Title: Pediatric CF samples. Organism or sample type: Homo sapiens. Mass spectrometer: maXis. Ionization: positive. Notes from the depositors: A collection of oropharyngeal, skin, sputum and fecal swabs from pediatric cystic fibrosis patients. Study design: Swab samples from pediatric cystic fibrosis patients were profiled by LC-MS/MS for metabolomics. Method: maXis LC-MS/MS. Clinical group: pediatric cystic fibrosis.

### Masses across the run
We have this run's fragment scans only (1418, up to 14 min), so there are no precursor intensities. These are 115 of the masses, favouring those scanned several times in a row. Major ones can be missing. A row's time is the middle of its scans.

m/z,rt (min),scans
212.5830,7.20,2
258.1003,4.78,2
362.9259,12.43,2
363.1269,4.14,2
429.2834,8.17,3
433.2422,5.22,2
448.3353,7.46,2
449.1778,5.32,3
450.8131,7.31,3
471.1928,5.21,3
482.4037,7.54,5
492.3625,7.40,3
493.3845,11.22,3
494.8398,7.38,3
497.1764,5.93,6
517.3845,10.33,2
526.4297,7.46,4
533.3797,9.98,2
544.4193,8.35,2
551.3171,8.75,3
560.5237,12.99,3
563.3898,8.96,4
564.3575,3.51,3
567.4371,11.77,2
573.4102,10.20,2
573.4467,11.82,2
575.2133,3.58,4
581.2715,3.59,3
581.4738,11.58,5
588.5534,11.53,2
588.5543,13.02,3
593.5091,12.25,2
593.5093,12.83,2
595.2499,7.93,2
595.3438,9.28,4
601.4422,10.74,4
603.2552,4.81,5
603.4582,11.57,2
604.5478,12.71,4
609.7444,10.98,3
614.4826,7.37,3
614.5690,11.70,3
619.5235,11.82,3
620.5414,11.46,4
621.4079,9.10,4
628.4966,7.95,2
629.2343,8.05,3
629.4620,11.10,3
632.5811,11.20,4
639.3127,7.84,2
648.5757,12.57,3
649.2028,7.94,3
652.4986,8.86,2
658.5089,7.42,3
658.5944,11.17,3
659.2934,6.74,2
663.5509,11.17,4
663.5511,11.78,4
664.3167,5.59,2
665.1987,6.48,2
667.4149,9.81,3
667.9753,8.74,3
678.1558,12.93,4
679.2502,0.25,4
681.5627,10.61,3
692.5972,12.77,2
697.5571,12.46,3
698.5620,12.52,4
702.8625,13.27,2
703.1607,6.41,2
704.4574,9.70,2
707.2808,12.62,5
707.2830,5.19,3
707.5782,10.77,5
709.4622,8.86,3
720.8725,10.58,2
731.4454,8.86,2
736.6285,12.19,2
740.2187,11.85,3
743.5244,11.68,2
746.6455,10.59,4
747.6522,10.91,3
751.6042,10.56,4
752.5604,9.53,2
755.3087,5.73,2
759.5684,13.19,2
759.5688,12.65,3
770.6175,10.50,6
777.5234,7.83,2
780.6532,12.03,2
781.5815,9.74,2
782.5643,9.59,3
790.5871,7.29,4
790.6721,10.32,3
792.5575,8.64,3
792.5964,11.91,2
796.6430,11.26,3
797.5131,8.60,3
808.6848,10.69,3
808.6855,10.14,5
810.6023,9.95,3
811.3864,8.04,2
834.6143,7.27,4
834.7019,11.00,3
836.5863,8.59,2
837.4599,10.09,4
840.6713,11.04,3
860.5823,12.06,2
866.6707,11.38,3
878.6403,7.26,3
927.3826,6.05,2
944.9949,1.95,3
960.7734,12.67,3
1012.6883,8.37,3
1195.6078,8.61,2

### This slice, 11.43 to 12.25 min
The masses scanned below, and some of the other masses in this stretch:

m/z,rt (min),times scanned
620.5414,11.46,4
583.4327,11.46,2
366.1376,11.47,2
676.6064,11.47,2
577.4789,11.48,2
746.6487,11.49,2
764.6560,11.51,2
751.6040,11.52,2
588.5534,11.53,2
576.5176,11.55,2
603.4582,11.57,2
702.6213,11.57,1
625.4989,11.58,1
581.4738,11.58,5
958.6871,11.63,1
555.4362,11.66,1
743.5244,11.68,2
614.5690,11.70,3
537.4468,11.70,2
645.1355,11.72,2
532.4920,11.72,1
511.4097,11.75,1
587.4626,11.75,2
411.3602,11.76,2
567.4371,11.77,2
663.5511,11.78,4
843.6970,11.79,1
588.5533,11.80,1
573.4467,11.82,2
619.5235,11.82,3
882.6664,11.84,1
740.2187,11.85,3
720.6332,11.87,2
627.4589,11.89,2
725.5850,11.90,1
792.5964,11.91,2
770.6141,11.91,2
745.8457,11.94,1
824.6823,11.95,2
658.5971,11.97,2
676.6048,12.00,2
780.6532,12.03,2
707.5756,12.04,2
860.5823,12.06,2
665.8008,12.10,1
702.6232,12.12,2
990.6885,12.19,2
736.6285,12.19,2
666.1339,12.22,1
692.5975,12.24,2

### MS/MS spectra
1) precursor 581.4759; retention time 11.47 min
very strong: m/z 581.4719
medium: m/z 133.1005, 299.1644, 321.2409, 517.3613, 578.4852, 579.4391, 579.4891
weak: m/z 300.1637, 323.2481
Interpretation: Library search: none. No confident formula. By mass alone: 133.1005 C10H13+.

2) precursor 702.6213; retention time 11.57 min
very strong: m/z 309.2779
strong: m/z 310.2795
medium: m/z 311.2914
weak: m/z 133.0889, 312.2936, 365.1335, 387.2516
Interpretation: Tentative composition C41H84NO7+. Estimated probability 0.55.

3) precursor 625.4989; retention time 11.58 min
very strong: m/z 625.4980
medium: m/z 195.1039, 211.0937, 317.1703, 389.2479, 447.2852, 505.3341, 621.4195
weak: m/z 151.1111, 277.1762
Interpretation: Tentative composition C35H70NaO7+. Another ion of the same compound would help confirm this.

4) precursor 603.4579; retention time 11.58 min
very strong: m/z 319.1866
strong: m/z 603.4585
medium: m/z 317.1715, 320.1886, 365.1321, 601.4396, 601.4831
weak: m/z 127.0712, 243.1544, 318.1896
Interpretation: Tentative composition C35H64NaO6+. Estimated probability 0.56.
Chance of each structure for C35H64O6 [M+Na]+: Longifolicin, CCCCCCCCCCCCCCC(O)C1CCC(C(O)CCC(O)CCCCCCCC2=CC(C)OC2=O)O1 (4%); Murisolin, CCCCCCCCCCCCC(O)C1CCC(C(O)CCCCCCCCCCC(O)CC2=CC(C)OC2=O)O1 (4%); Corossoline, CCCCCCCCCCCCC(O)C1CCC(C(O)CCCCC(O)CCCCCCCC2=CC(C)OC2=O)O1 (3%); something else (89%)

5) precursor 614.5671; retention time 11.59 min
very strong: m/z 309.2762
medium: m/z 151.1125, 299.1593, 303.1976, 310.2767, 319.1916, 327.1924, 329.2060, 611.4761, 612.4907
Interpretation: Tentative composition C37H76NO5+. A better scan would help confirm this.

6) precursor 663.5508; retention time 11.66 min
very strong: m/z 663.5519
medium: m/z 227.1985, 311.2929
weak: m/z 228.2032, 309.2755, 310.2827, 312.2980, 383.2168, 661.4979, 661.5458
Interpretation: Tentative composition C41H75O6+. A better scan would help confirm this.

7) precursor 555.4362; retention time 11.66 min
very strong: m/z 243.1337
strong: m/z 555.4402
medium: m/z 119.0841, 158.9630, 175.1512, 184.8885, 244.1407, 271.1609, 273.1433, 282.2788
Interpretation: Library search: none. Ranked ion formulas (unconfirmed): C31H59N2O6+, score 0.08.

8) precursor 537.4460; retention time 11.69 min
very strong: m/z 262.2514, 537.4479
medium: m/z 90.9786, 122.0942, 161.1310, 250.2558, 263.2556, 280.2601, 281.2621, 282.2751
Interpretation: The ion is C31H62NaO5+. Another ion of the same compound would help confirm this. Much of the strong signal is not assigned to this ion.

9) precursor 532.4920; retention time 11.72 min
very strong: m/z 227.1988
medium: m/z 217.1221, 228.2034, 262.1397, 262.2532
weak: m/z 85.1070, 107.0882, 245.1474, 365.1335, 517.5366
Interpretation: [M+NH4]+ of C31H62O5; a weak lead is 2-[2-(2-tridecoxyethoxy)ethoxy]ethyl dodecanoate, CCCCCCCCCCCCCOCCOCCOCCOC(=O)CCCCCCCCCCC or something close to it. Estimated probability 0.63. Likely class: Fatty Acyls.

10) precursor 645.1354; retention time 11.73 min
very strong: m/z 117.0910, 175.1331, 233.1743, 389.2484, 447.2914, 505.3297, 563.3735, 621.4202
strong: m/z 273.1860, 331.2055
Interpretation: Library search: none. No confident formula. By mass alone: 117.0910 C6H13O2+.

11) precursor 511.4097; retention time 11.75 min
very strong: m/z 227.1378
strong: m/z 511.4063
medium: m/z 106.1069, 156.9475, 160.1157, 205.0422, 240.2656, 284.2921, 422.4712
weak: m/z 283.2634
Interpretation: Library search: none. Ranked ion formulas (unconfirmed): C29H55N2O5+, score 0.14.

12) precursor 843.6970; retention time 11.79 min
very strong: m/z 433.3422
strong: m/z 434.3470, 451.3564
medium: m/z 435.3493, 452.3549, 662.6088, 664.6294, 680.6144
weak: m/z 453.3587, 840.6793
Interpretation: Tentative composition C58H92NaO2+. Estimated probability 0.85.

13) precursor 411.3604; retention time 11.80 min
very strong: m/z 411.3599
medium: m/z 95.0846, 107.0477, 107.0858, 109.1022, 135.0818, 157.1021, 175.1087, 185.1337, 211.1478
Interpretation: Tentative composition C29H47O+.

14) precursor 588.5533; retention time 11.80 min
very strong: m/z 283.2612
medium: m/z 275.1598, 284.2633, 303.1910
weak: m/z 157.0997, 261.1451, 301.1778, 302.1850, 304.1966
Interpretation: [M+NH4]+ of C35H70O5; a weak lead is 2-[2-(2-tridecoxyethoxy)ethoxy]ethyl hexadecanoate, CCCCCCCCCCCCCCCC(=O)OCCOCCOCCOCCCCCCCCCCCCC or something close to it. Estimated probability 0.50.

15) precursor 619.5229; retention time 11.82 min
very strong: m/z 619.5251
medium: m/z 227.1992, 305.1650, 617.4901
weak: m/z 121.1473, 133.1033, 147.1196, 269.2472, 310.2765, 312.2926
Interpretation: Tentative composition C37H72NaO5+. Another ion of the same compound would help confirm this.

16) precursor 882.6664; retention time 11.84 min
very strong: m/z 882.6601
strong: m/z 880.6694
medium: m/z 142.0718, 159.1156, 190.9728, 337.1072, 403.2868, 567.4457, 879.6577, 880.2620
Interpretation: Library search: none. No confident formula. By mass alone: 159.1156 C12H15+.

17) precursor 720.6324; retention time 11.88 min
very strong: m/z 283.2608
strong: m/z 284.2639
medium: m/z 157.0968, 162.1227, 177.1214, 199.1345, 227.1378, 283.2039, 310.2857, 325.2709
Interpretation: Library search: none. No confident formula. By mass alone: 162.1227 C6H16N3O2+, 157.0968 C7H13N2O2+.

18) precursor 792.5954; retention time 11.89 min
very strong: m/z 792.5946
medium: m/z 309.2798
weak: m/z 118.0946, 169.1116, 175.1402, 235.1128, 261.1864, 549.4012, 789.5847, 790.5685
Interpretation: The ion is C44H83NNaO9+. Another ion of the same compound would help confirm this.

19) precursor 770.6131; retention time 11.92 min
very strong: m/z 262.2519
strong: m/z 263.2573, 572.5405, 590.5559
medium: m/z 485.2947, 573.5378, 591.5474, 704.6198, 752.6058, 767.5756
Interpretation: Lipid HexCer 38:2;O3 (C44H83NO9, [M+H]+); chains and positions are not fixed. Estimated probability 0.94.

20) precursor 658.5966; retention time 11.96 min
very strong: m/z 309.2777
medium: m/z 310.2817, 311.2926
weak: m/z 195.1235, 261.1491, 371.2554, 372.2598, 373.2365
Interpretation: Tentative composition C39H80NO6+. Estimated probability 0.59.
Chance of each structure for C39H76O6 [M+NH4]+: CCCCCCCCC=CCCCCCCCC(=O)OCCOCCOCCOCCOCCCCCCCCCCCCC (in silico) (15%); something else (85%)

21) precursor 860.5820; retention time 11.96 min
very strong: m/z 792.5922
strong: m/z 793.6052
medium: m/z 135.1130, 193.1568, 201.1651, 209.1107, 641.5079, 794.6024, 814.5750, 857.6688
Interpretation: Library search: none. No confident formula.

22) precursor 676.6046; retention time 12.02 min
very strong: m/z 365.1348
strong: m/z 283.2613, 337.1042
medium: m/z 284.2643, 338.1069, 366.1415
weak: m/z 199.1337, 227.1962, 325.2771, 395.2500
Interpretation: Tentative composition C39H82NO7+.

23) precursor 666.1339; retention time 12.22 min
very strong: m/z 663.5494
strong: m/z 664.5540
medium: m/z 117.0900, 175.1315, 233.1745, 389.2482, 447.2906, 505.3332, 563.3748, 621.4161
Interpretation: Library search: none. No confident formula.

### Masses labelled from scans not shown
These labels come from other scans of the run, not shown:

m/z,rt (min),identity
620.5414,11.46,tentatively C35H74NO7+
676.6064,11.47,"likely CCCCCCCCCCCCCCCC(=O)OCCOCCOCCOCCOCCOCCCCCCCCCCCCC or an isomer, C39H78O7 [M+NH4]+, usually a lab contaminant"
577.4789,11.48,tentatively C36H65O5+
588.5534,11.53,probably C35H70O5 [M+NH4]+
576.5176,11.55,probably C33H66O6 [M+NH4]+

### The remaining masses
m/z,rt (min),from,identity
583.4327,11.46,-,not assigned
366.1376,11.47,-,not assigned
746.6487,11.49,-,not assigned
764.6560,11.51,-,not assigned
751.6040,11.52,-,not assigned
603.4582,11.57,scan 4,tentatively C35H64NaO6+
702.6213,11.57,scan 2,tentatively C41H84NO7+
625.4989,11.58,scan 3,"tentatively C35H70NaO7+, in a PEG-type series, so probably a contaminant"
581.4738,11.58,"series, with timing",probably [M+Na]+ of the molecule that gives 576.5176 (C33H66O6)
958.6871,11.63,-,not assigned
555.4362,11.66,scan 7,not assigned
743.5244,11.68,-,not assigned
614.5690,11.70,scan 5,tentatively C37H76NO5+
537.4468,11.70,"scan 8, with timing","probably [M+Na]+ of the molecule that gives 532.4920 (C31H62O5), usually a lab contaminant"
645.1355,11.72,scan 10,not assigned
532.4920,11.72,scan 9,"tentatively 2-[2-(2-tridecoxyethoxy)ethoxy]ethyl dodecanoate or an isomer, C31H62O5 [M+NH4]+, usually a lab contaminant"
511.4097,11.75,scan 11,not assigned
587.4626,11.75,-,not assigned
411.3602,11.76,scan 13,tentatively C29H47O+
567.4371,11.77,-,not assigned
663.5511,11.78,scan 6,tentatively C41H75O6+
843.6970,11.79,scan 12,tentatively C58H92NaO2+
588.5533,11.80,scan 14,"tentatively 2-[2-(2-tridecoxyethoxy)ethoxy]ethyl hexadecanoate or an isomer, C35H70O5 [M+NH4]+, usually a lab contaminant"
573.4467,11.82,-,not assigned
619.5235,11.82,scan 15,tentatively C37H72NaO5+
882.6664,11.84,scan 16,not assigned
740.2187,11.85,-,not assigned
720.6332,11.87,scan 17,not assigned
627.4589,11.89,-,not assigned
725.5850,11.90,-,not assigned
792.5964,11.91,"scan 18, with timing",probably [M+Na]+ of the molecule that gives 770.6141 (HexCer 38:2;O3)
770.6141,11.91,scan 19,"HexCer 38:2;O3, C44H83NO9 [M+H]+"
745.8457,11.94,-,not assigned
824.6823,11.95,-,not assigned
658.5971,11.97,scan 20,tentatively C39H80NO6+
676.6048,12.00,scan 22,tentatively C39H82NO7+
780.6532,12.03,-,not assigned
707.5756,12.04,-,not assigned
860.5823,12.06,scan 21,not assigned
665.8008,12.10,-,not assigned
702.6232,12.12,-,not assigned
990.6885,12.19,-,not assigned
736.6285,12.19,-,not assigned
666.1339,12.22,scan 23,not assigned
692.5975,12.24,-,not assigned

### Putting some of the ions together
- At 11.55 min, 2 masses probably come from one molecule, C33H66O6: 576.5176 [M+NH4]+ and 581.4738 [M+Na]+.
- At 11.72 min, 2 masses probably come from one molecule, tentatively 2-[2-(2-tridecoxyethoxy)ethoxy]ethyl dodecanoate or an isomer (C31H62O5), usually a lab contaminant: 532.4920 [M+NH4]+ and 537.4468 [M+Na]+.
- At 11.91 min, 2 masses probably come from one molecule, HexCer 38:2;O3 (C44H83NO9): 770.6141 [M+H]+ and 792.5964 [M+Na]+.